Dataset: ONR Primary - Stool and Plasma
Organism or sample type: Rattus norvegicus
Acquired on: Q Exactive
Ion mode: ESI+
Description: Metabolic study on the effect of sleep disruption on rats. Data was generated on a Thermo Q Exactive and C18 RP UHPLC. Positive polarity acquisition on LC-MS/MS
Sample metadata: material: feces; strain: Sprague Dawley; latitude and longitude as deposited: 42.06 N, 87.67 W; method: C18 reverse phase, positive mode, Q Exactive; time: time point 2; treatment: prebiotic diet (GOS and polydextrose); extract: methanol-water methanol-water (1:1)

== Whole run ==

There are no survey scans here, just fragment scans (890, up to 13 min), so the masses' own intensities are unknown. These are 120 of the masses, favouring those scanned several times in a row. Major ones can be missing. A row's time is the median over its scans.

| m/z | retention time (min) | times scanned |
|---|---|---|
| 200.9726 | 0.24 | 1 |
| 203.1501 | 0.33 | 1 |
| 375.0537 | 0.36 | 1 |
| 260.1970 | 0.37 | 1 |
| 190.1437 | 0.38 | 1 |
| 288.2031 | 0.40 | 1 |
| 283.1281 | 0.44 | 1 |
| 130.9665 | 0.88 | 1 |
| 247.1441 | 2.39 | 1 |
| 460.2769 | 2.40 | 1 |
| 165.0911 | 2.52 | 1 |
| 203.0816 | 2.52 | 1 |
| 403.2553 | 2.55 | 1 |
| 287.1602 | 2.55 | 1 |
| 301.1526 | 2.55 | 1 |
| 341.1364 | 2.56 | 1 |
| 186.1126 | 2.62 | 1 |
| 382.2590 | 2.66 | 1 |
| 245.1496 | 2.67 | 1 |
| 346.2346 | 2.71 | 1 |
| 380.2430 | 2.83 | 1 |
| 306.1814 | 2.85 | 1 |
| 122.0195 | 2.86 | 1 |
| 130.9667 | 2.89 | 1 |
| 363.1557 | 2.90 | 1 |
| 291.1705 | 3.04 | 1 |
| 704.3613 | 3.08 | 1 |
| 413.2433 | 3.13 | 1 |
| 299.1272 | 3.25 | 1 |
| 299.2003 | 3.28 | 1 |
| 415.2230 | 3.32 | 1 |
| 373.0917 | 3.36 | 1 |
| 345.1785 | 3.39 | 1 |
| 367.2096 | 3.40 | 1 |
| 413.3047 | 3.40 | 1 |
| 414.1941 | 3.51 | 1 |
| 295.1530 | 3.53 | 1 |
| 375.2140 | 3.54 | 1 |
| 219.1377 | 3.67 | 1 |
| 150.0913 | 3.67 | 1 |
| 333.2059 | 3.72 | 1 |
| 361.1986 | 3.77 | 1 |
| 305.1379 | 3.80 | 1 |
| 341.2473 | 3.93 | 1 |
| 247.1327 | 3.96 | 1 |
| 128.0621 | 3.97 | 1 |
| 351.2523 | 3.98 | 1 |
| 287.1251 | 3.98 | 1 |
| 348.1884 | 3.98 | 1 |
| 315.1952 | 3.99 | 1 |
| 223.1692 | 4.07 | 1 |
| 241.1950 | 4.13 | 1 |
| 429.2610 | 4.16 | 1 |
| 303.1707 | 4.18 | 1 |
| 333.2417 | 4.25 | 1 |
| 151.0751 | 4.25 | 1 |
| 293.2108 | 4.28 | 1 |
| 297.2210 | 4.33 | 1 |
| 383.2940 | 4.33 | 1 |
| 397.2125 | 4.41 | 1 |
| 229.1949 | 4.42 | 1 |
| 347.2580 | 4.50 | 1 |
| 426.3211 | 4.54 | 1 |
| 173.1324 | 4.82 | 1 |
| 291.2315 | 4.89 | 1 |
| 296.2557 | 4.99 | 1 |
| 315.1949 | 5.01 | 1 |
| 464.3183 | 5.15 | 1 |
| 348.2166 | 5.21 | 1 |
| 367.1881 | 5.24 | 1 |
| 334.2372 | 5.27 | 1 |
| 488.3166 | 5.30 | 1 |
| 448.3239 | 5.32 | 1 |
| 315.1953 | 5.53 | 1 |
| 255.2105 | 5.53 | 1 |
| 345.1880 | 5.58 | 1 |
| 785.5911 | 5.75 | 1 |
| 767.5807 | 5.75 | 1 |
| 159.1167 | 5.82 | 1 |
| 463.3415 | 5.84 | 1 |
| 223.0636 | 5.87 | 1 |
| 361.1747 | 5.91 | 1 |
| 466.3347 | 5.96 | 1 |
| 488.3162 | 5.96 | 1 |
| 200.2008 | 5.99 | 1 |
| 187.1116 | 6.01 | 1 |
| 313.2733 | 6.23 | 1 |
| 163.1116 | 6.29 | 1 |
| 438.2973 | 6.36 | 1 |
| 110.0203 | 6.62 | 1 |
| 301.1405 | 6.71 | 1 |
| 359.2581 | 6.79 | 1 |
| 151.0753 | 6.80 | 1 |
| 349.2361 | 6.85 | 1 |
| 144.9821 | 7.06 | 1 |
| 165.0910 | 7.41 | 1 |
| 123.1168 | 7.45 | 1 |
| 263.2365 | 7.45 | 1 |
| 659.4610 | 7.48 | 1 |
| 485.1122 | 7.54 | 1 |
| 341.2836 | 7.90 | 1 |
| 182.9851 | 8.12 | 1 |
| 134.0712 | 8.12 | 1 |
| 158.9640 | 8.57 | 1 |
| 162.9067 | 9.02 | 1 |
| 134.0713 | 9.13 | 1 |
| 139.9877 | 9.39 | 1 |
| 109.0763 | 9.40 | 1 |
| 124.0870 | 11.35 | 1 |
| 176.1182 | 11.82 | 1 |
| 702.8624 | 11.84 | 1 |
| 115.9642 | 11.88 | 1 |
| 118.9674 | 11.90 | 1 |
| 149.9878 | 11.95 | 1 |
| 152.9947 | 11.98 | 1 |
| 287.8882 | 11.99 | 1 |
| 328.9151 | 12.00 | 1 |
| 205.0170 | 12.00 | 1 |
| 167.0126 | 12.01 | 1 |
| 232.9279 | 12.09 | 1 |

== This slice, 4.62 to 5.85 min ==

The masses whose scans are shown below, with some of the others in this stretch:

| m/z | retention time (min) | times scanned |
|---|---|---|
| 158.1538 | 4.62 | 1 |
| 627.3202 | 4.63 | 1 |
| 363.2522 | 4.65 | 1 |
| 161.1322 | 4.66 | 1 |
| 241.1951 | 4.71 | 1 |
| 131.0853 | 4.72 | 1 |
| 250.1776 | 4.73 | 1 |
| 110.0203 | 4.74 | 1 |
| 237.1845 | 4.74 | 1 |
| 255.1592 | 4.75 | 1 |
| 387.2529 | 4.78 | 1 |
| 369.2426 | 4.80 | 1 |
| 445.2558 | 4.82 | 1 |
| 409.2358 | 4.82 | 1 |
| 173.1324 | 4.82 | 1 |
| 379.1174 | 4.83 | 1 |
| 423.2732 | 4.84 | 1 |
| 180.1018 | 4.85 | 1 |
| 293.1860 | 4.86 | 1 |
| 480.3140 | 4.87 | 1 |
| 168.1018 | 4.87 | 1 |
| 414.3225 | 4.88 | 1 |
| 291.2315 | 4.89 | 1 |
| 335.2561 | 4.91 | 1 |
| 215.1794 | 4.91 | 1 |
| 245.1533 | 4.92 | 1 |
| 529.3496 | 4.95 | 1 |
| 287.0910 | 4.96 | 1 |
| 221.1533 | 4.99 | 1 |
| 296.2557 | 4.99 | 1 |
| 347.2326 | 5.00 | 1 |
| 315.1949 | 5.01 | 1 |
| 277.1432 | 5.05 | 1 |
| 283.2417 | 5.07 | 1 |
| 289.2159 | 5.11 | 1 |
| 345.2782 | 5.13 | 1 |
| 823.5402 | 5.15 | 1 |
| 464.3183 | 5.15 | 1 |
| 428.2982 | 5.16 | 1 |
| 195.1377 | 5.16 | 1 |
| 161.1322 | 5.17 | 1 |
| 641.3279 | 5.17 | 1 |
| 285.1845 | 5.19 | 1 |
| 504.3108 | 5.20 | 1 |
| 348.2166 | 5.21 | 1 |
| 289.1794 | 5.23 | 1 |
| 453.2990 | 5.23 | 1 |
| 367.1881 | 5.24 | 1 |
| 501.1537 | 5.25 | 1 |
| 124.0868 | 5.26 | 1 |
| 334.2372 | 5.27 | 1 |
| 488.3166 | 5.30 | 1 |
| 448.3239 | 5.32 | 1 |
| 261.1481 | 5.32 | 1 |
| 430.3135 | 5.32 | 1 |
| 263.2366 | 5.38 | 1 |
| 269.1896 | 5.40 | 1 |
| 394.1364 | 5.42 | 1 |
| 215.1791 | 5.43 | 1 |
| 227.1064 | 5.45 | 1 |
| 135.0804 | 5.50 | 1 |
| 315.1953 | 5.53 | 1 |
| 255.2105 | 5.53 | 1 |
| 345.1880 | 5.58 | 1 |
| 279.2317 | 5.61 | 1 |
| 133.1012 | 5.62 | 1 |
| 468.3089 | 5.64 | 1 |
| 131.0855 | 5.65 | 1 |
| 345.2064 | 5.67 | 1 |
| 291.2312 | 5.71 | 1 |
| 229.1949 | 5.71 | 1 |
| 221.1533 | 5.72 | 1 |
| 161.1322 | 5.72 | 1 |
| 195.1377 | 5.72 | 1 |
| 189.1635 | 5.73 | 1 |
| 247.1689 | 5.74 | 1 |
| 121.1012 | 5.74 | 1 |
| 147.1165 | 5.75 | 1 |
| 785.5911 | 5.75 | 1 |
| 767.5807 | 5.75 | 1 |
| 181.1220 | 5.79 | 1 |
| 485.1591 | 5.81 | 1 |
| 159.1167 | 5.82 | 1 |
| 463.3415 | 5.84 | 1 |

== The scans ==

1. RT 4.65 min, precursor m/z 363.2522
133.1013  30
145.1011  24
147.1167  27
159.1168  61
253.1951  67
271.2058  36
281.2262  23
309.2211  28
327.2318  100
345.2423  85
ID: C22H35O4+; most likely C22H34O4 as [M+H]+. No structure assigned. Class: Steroids and steroid derivatives.
Candidates, with the chance of each: Dinorhyocholic acid, CC(C(=O)O)C1CCC2C3C(O)C(O)C4CC(O)CCC4(C)C3CCC12C as [M+H-H2O]+: 12%; CC1C(=O)OC2CC3C4CCC5CC(O)C(O)CC5(C)C4CCC3(C)C21 as [M+H]+: 9%; CC(C(=O)O)C1CCC2C3CCC4CC(O)CCC4(C)C3C(=O)CC12C as [M+H]+: 8%; Dinoravicholic acid, CC(C(=O)O)C1C(O)CC2C3C(O)CC4CC(O)CCC4(C)C3CCC21C as [M+H-H2O]+: 7%; none of these: 64%
Fragment ions: 133.1013 C10H13+; 145.1011 C11H13+; 147.1167 C11H15+; 159.1168 C12H15+; 253.1951 C19H25+; 271.2058 C19H27O+ (loss of C3H8O3); 281.2262 C21H29+; 309.2211 C22H29O+ (loss of 3 H2O); 327.2318 C22H31O2+ (loss of 2 H2O); 345.2423 C22H33O3+ (loss of H2O)

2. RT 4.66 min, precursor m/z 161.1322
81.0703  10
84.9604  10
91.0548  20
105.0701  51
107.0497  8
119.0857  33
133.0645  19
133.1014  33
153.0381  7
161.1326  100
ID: The ion is C12H17+.
Candidates for C12H18O [M+H-H2O]+, with the chance of each: CC1(C)C2CC=C(C3(O)CC3)C1C2: 6%; 2-ethenyl-6-ethylidenebicyclo[2.2.2]octan-2-ol, C=CC1(O)CC2CCC1C(=CC)C2: 6%; none of these: 88%
Fragment ions: 81.0703 C6H9+ (loss of C6H8); 91.0548 C7H7+ (loss of C5H10); 105.0701 C8H9+ (loss of C4H8); 119.0857 C9H11+ (loss of C3H6); 133.1014 C10H13+ (loss of C2H4); 161.1326 C12H17+ precursor

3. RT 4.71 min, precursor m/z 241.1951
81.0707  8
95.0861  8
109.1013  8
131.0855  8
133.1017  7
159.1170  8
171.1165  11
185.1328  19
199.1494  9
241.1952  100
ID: The ion is C18H25+.
Candidates for C18H26O [M+H-H2O]+, with the chance of each: CC1=CCC2C(C)(CCC3C(C)=CCCC32C)C1=O: 8%; 8,11,12-trimethylbicyclo[9.3.1]pentadec-7-en-3-yn-2-one, CC1=CCCC#CC(=O)C2CCC(C)C(C)(CC1)C2: 4%; none of these: 88%
Fragment ions: 81.0707 C6H9+; 95.0861 C7H11+; 109.1013 C8H13+; 131.0855 C10H11+; 133.1017 C10H13+; 159.1170 C12H15+ (loss of C6H10); 171.1165 C13H15+ (loss of C5H10); 185.1328 C14H17+ (loss of C4H8); 199.1494 C15H19+ (loss of C3H6); 241.1952 C18H25+ precursor

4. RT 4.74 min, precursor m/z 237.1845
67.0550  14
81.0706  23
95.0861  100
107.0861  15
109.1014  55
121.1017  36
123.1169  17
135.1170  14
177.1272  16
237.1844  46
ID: The ion is C15H25O2+.
Fragment ions: 67.0550 C5H7+; 81.0706 C6H9+; 95.0861 C7H11+; 107.0861 C8H11+; 109.1014 C8H13+; 121.1017 C9H13+; 123.1169 C9H15+; 135.1170 C10H15+; 177.1272 C12H17O+ (loss of C3H8O); 237.1844 C15H25O2+ precursor

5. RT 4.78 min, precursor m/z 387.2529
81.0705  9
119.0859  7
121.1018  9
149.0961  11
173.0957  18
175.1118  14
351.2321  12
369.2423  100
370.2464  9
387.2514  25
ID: C24H35O4+; most likely C24H34O4 as [M+H]+. No structure assigned. Class: Steroids and steroid derivatives.
Fragment ions: 81.0705 C6H9+; 119.0859 C9H11+; 121.1018 C9H13+; 149.0961 C10H13O+; 173.0957 C12H13O+; 175.1118 C12H15O+; 351.2321 C24H31O2+ (loss of 2 H2O); 369.2423 C24H33O3+ (loss of H2O); 387.2514 C24H35O4+ precursor

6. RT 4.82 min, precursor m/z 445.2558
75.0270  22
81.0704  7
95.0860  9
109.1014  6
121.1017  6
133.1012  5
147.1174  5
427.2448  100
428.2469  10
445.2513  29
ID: C24H38NaO6+; most likely C24H38O6 as [M+Na]+. No structure assigned.
Fragment ions: 81.0704 C6H9+; 95.0860 C7H11+; 109.1014 C8H13+; 121.1017 C9H13+; 133.1012 C10H13+; 147.1174 C11H15+; 427.2448 C24H36NaO5+ (loss of H2O)

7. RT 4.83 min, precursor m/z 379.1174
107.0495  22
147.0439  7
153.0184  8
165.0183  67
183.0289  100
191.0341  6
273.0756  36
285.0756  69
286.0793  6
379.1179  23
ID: The ion is C22H19O6+. Class: Diarylheptanoids.
Fragment ions: 107.0495 C7H7O+; 147.0439 C9H7O2+; 153.0184 C7H5O4+; 165.0183 C8H5O4+; 183.0289 C8H7O5+; 191.0341 C10H7O4+; 273.0756 C15H13O5+; 285.0756 C16H13O5+ (loss of C6H6O); 379.1179 C22H19O6+ precursor

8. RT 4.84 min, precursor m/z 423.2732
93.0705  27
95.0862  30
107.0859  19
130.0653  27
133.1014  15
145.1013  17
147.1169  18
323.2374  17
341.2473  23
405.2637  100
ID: Appears at about the same time as scan 6, and together they fit one molecule, C24H38O6, as [M+Na]+ there and [M+H]+ here. So this ion is probably C24H39O6+.
Fragment ions: 93.0705 C7H9+; 95.0862 C7H11+; 107.0859 C8H11+; 133.1014 C10H13+; 145.1013 C11H13+; 147.1169 C11H15+; 323.2374 C23H31O+; 341.2473 C23H33O2+; 405.2637 C24H37O5+ (loss of H2O)

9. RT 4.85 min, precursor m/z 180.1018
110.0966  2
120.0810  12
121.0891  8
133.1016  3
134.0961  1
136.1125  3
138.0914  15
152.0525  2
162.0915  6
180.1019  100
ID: The ion is C10H14NO2+.
Fragment ions: 110.0966 C7H12N+ (loss of C3H2O2); 120.0810 C8H10N+ (loss of C2H4O2); 121.0891 C8H11N+•; 134.0961 C9H12N+ (loss of CH2O2); 136.1125 C9H14N+ (loss of CO2); 138.0914 C8H12NO+ (loss of C2H2O); 162.0915 C10H12NO+ (loss of H2O); 180.1019 C10H14NO2+ precursor

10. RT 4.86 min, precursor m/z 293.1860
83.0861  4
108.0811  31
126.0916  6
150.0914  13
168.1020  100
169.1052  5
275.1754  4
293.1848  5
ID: The ion is C16H25N2O3+.
Fragment ions: 83.0861 C6H11+; 108.0811 C7H10N+; 126.0916 C7H12NO+; 150.0914 C9H12NO+; 168.1020 C9H14NO2+; 275.1754 C16H23N2O2+ (loss of H2O); 293.1848 C16H25N2O3+ precursor

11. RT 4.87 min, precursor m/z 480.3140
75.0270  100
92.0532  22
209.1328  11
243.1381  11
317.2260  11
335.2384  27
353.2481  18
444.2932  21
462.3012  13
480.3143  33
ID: C27H46NO4S+; most likely C27H45NO4S as [M+H]+. No structure assigned. Class: Steroids and steroid derivatives.
Candidates for C27H45NO4S [M+H]+, with the chance of each: CSCCNC(=O)CCC(C)C1CCC2C3C(O)CC4CC(O)CCC4(C)C3CC(=O)C12C (in silico): 14%; none of these: 86%
Fragment ions: 75.0270 C3H7S+; 92.0532 C3H10NS+; 209.1328 C16H17+; 243.1381 C16H19O2+; 317.2260 C24H29+; 335.2384 C24H31O+; 353.2481 C24H33O2+; 444.2932 C27H42NO2S+ (loss of 2 H2O); 480.3143 C27H46NO4S+ precursor

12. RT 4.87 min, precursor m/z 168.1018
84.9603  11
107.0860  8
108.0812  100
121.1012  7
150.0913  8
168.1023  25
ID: C9H14NO2+; most likely C9H13NO2 as [M+H]+. No structure assigned.
Fragment ions: 107.0860 C8H11+ (loss of CH3NO2); 108.0812 C7H10N+ (loss of C2H4O2); 150.0913 C9H12NO+ (loss of H2O); 168.1023 C9H14NO2+ precursor

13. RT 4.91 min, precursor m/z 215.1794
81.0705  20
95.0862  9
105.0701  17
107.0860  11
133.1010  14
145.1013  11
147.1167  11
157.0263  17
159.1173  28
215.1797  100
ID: The ion is C16H23+.
Fragment ions: 81.0705 C6H9+; 95.0862 C7H11+; 105.0701 C8H9+; 107.0860 C8H11+; 133.1010 C10H13+ (loss of C6H10); 145.1013 C11H13+ (loss of C5H10); 147.1167 C11H15+ (loss of C5H8); 159.1173 C12H15+ (loss of C4H8); 215.1797 C16H23+ precursor

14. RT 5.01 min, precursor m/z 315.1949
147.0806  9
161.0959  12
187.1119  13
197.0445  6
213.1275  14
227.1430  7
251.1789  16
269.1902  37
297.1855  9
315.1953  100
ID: The ion is C20H27O3+. Class: Prenol lipids.
Fragment ions: 147.0806 C10H11O+; 161.0959 C11H13O+; 187.1119 C13H15O+; 213.1275 C15H17O+; 227.1430 C16H19O+ (loss of C4H8O2); 251.1789 C19H23+ (loss of CH2O2 + H2O); 269.1902 C19H25O+ (loss of CH2O2); 297.1855 C20H25O2+ (loss of H2O); 315.1953 C20H27O3+ precursor

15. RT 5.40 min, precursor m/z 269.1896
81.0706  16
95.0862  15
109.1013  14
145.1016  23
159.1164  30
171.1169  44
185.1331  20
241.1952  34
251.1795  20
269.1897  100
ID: The ion is C19H25O+.
Fragment ions: 81.0706 C6H9+; 95.0862 C7H11+; 109.1013 C8H13+; 145.1016 C11H13+; 159.1164 C12H15+; 171.1169 C13H15+ (loss of C6H10O); 185.1331 C14H17+ (loss of C5H8O); 241.1952 C18H25+ (loss of CO); 251.1795 C19H23+ (loss of H2O); 269.1897 C19H25O+ precursor

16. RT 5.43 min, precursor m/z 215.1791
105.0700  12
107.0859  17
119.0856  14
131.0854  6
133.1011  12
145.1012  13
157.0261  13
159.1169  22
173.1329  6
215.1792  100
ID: The ion is C16H23+.
Fragment ions: 105.0700 C8H9+; 107.0859 C8H11+; 119.0856 C9H11+ (loss of C7H12); 131.0854 C10H11+ (loss of C6H12); 133.1011 C10H13+ (loss of C6H10); 145.1012 C11H13+ (loss of C5H10); 159.1169 C12H15+ (loss of C4H8); 173.1329 C13H17+ (loss of C3H6); 215.1792 C16H23+ precursor

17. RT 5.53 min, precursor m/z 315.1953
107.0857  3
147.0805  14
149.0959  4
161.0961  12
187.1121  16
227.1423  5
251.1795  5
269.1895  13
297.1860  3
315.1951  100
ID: The ion is C20H27O3+. Class: Prenol lipids.
Fragment ions: 107.0857 C8H11+; 147.0805 C10H11O+; 149.0959 C10H13O+; 161.0961 C11H13O+; 187.1121 C13H15O+; 251.1795 C19H23+ (loss of CH2O2 + H2O); 269.1895 C19H25O+ (loss of CH2O2); 297.1860 C20H25O2+ (loss of H2O); 315.1951 C20H27O3+ precursor

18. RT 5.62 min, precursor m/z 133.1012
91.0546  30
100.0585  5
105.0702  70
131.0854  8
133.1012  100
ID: The ion is C10H13+.
Fragment ions: 91.0546 C7H7+ (loss of C3H6); 105.0702 C8H9+ (loss of C2H4); 133.1012 C10H13+ precursor

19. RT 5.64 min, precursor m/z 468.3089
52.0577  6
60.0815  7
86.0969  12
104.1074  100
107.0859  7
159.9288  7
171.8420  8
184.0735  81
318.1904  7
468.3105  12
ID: lysophosphatidylcholine; LPC 14:0; C22H46NO7P; [M+H]+. The spectrum gives chain length, not branching or attachment site.
Fragment ions: 60.0815 C3H10N+; 86.0969 C5H12N+; 104.1074 C5H14NO+; 107.0859 C8H11+; 184.0735 C5H15NO4P+; 468.3105 C22H47NO7P+ precursor

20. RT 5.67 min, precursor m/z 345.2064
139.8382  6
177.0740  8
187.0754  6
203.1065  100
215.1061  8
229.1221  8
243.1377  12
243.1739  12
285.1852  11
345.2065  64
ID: C21H29O4+; most likely C21H28O4 as [M+H]+. No structure assigned. Class: Prenol lipids.
Candidates for C21H28O4 [M+H]+, with the chance of each: COC(=O)C1(C)CCCC2(C)c3cc(O)c(C(C)C)cc3C(=O)CC12: 13%; COC(=O)C1(C)CCCC2(C)c3cc(OC)c(C(C)=O)cc3CCC12: 10%; COC(=O)C1(C)CCCC2(C)c3ccc(C(C)C)cc3OC(=O)CC12: 5%; none of these: 72%
Fragment ions: 187.0754 C12H11O2+; 203.1065 C13H15O2+; 215.1061 C14H15O2+; 229.1221 C15H17O2+; 243.1377 C16H19O2+; 243.1739 C17H23O+; 285.1852 C19H25O2+ (loss of C2H4O2); 345.2065 C21H29O4+ precursor

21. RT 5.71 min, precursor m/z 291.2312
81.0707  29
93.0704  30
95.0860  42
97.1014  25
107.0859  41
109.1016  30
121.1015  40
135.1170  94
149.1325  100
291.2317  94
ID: The ion is C19H31O2+.
Fragment ions: 81.0707 C6H9+; 93.0704 C7H9+; 95.0860 C7H11+; 97.1014 C7H13+; 107.0859 C8H11+; 109.1016 C8H13+; 121.1015 C9H13+; 135.1170 C10H15+; 149.1325 C11H17+; 291.2317 C19H31O2+ precursor

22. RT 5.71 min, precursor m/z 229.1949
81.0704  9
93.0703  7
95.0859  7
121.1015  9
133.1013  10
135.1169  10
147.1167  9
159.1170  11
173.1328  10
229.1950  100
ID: The ion is C17H25+.
Fragment ions: 81.0704 C6H9+; 93.0703 C7H9+; 95.0859 C7H11+; 121.1015 C9H13+; 133.1013 C10H13+ (loss of C7H12); 135.1169 C10H15+ (loss of C7H10); 147.1167 C11H15+ (loss of C6H10); 159.1170 C12H15+ (loss of C5H10); 173.1328 C13H17+ (loss of C4H8); 229.1950 C17H25+ precursor

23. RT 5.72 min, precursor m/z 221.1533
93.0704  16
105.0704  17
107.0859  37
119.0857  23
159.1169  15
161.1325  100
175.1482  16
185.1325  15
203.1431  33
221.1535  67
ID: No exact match. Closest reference: Walleminone, C=C1CC(O)C(O)C(C)C(=O)CC2C1CC2(C)C ([M+H-H2O]+ 235.1693), shifted by -14.0157 (-CH2). (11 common, 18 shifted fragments) Ion formula C14H21O2+. The link is tentative.
Fragment ions: 93.0704 C7H9+; 105.0704 C8H9+; 107.0859 C8H11+; 119.0857 C9H11+; 159.1169 C12H15+ (loss of C2H6O2); 161.1325 C12H17+ (loss of C2H4O2); 175.1482 C13H19+ (loss of CH2O2); 185.1325 C14H17+ (loss of 2 H2O); 203.1431 C14H19O+ (loss of H2O); 221.1535 C14H21O2+ precursor

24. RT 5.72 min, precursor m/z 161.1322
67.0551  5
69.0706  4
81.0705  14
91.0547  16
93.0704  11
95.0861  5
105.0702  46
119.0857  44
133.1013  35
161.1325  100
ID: The ion is C12H17+.
Fragment ions: 67.0551 C5H7+ (loss of C7H10); 69.0706 C5H9+ (loss of C7H8); 81.0705 C6H9+ (loss of C6H8); 91.0547 C7H7+ (loss of C5H10); 93.0704 C7H9+ (loss of C5H8); 95.0861 C7H11+ (loss of C5H6); 105.0702 C8H9+ (loss of C4H8); 119.0857 C9H11+ (loss of C3H6); 133.1013 C10H13+ (loss of C2H4); 161.1325 C12H17+ precursor

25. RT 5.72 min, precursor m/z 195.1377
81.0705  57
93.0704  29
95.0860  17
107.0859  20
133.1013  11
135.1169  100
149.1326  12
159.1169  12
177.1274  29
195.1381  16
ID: The ion is C12H19O2+. Class: Lactones.
Fragment ions: 81.0705 C6H9+; 93.0704 C7H9+; 95.0860 C7H11+; 107.0859 C8H11+ (loss of C4H8O2); 133.1013 C10H13+ (loss of C2H6O2); 135.1169 C10H15+ (loss of C2H4O2); 149.1326 C11H17+ (loss of CH2O2); 159.1169 C12H15+ (loss of 2 H2O); 177.1274 C12H17O+ (loss of H2O); 195.1381 C12H19O2+ precursor

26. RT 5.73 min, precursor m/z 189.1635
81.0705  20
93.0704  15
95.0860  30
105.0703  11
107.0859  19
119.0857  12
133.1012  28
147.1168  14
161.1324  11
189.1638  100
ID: The ion is C14H21+.
Fragment ions: 81.0705 C6H9+; 93.0704 C7H9+ (loss of C7H12); 95.0860 C7H11+ (loss of C7H10); 105.0703 C8H9+ (loss of C6H12); 107.0859 C8H11+ (loss of C6H10); 119.0857 C9H11+ (loss of C5H10); 133.1012 C10H13+ (loss of C4H8); 147.1168 C11H15+ (loss of C3H6); 161.1324 C12H17+ (loss of C2H4); 189.1638 C14H21+ precursor

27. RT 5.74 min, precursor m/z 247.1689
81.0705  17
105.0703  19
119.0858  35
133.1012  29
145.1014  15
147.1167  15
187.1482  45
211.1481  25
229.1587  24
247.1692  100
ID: The ion is C16H23O2+.
Fragment ions: 81.0705 C6H9+; 105.0703 C8H9+; 119.0858 C9H11+; 133.1012 C10H13+; 145.1014 C11H13+; 147.1167 C11H15+; 187.1482 C14H19+ (loss of C2H4O2); 211.1481 C16H19+ (loss of 2 H2O); 229.1587 C16H21O+ (loss of H2O); 247.1692 C16H23O2+ precursor

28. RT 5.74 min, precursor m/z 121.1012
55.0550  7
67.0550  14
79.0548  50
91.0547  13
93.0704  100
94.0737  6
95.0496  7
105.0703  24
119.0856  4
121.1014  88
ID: The ion is C9H13+.
Fragment ions: 55.0550 C4H7+ (loss of C5H6); 67.0550 C5H7+ (loss of C4H6); 79.0548 C6H7+ (loss of C3H6); 91.0547 C7H7+ (loss of C2H6); 93.0704 C7H9+ (loss of C2H4); 105.0703 C8H9+ (loss of CH4); 121.1014 C9H13+ precursor

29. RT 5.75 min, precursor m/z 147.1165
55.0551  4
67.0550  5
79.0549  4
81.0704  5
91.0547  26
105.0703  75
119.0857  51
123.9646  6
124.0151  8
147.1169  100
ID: The ion is C11H15+.
Fragment ions: 55.0551 C4H7+ (loss of C7H8); 67.0550 C5H7+ (loss of C6H8); 79.0549 C6H7+ (loss of C5H8); 81.0704 C6H9+ (loss of C5H6); 91.0547 C7H7+ (loss of C4H8); 105.0703 C8H9+ (loss of C3H6); 119.0857 C9H11+ (loss of C2H4); 147.1169 C11H15+ precursor

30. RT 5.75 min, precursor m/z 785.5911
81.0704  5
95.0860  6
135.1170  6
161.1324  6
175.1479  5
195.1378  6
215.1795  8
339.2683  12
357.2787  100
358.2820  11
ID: The ion is C48H81O8+. Class: Steroids and steroid derivatives.
Fragment ions: 81.0704 C6H9+; 95.0860 C7H11+; 135.1170 C10H15+; 161.1324 C12H17+; 175.1479 C13H19+; 195.1378 C12H19O2+; 215.1795 C16H23+; 339.2683 C24H35O+; 357.2787 C24H37O2+

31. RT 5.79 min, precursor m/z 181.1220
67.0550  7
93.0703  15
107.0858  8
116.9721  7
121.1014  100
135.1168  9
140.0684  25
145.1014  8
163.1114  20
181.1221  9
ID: C11H17O2+; most likely C11H16O2 as [M+H]+. No structure assigned.
Fragment ions: 67.0550 C5H7+; 93.0703 C7H9+ (loss of C4H8O2); 107.0858 C8H11+ (loss of C3H6O2); 121.1014 C9H13+ (loss of C2H4O2); 135.1168 C10H15+ (loss of CH2O2); 145.1014 C11H13+ (loss of 2 H2O); 163.1114 C11H15O+ (loss of H2O); 181.1221 C11H17O2+ precursor

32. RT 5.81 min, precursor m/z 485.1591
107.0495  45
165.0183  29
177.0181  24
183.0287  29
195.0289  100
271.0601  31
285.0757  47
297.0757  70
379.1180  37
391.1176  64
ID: C29H25O7+; most likely C29H24O7 as [M+H]+. No structure assigned. Class: Diarylheptanoids.
Fragment ions: 107.0495 C7H7O+; 165.0183 C8H5O4+; 177.0181 C9H5O4+; 183.0287 C8H7O5+; 195.0289 C9H7O5+; 271.0601 C15H11O5+; 285.0757 C16H13O5+; 297.0757 C17H13O5+; 379.1180 C22H19O6+; 391.1176 C23H19O6+ (loss of C6H6O)

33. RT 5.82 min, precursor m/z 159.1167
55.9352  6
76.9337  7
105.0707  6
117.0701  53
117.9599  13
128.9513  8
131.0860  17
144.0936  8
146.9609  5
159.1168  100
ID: The ion is C12H15+.
Fragment ions: 105.0707 C8H9+ (loss of C4H6); 117.0701 C9H9+ (loss of C3H6); 131.0860 C10H11+ (loss of C2H4); 144.0936 C11H12+•; 159.1168 C12H15+ precursor

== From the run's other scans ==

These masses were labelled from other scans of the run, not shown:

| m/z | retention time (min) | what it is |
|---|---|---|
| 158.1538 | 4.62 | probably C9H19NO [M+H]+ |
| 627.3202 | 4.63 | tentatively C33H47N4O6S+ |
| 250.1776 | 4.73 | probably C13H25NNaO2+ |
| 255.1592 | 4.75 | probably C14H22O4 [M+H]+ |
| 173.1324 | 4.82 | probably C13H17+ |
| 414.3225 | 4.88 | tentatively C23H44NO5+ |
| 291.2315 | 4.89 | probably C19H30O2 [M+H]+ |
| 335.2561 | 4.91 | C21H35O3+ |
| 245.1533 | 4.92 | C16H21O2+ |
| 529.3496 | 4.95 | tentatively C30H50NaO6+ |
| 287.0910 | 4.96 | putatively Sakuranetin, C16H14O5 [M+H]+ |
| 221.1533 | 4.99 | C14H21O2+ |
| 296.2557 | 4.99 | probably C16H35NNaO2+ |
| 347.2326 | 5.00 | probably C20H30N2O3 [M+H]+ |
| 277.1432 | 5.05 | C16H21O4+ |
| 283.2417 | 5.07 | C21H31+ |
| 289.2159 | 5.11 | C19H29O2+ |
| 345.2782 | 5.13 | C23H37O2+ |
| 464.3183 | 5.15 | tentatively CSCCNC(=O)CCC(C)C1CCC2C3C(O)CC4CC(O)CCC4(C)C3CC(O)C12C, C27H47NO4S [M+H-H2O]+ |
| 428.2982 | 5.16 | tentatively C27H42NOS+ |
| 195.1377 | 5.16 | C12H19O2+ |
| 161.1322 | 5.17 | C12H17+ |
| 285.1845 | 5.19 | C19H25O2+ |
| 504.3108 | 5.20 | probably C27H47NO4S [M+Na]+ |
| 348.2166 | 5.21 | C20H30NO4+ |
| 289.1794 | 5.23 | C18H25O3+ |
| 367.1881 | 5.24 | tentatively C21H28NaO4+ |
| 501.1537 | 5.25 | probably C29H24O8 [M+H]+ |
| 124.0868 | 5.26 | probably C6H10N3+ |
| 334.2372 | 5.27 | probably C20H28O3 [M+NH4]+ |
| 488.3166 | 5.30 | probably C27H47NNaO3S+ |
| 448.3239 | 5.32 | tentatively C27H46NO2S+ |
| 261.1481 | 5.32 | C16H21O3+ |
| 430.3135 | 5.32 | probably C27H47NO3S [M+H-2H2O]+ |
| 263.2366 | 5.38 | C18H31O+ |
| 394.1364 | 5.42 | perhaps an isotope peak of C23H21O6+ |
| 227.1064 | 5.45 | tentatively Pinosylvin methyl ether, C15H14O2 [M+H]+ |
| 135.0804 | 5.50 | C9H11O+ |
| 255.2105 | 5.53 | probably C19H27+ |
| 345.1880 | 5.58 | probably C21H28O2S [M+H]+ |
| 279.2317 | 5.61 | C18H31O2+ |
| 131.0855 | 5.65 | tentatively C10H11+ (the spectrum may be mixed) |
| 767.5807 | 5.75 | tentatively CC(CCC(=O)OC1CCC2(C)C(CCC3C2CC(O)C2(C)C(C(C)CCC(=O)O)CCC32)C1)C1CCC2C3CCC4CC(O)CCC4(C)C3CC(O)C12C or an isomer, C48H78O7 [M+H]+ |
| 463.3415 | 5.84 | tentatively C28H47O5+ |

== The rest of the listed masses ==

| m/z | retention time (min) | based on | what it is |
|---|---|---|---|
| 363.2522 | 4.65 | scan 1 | probably C22H34O4 [M+H]+ |
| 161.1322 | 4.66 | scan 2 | C12H17+ |
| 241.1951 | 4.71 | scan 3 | C18H25+ |
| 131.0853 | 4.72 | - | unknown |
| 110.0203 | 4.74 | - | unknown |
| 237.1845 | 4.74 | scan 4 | C15H25O2+ |
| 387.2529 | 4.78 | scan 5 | probably C24H34O4 [M+H]+ |
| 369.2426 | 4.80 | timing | probably [M+H-H2O]+ of the molecule that gives 387.2529 (C24H34O4) |
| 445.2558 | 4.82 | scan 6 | probably C24H38O6 [M+Na]+ |
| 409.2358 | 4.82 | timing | probably [M+Na]+ of the molecule that gives 387.2529 (C24H34O4) |
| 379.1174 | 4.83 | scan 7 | C22H19O6+ |
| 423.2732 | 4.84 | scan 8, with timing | probably [M+H]+ of the molecule that gives 445.2558 (C24H38O6) |
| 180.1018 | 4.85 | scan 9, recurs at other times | C10H14NO2+ (perhaps background, or a peak's tail) |
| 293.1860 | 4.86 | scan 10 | C16H25N2O3+ |
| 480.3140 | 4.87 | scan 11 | probably C27H45NO4S [M+H]+ |
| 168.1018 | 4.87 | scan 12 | probably C9H13NO2 [M+H]+ |
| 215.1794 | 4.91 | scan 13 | C16H23+ |
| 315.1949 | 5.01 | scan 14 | C20H27O3+ |
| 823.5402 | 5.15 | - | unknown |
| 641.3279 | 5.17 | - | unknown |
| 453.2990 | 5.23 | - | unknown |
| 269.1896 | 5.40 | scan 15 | C19H25O+ |
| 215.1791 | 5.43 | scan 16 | C16H23+ |
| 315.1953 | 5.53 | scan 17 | C20H27O3+ |
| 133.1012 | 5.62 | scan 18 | C10H13+ |
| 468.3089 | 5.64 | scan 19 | LPC 14:0, C22H46NO7P [M+H]+ |
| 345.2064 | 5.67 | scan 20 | probably C21H28O4 [M+H]+ |
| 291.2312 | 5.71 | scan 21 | C19H31O2+ |
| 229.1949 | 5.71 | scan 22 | C17H25+ |
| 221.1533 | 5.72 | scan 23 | C14H21O2+ |
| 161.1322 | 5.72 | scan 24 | C12H17+ |
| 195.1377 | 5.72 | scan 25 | C12H19O2+ |
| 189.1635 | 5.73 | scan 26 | C14H21+ |
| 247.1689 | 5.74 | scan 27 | C16H23O2+ |
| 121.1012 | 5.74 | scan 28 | C9H13+ |
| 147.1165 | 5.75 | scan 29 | C11H15+ |
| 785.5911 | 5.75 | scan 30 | C48H81O8+ |
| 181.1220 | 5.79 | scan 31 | probably C11H16O2 [M+H]+ |
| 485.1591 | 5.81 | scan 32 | probably C29H24O7 [M+H]+ |
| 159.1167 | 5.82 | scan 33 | C12H15+ |

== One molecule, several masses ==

- At 4.78 min, 3 masses probably come from one molecule, C24H34O4: 387.2529 [M+H]+, 409.2358 [M+Na]+ and 369.2426 [M+H-H2O]+.
- At 4.82 min, 2 masses probably come from one molecule, C24H38O6: 445.2558 [M+Na]+ and 423.2732 [M+H]+.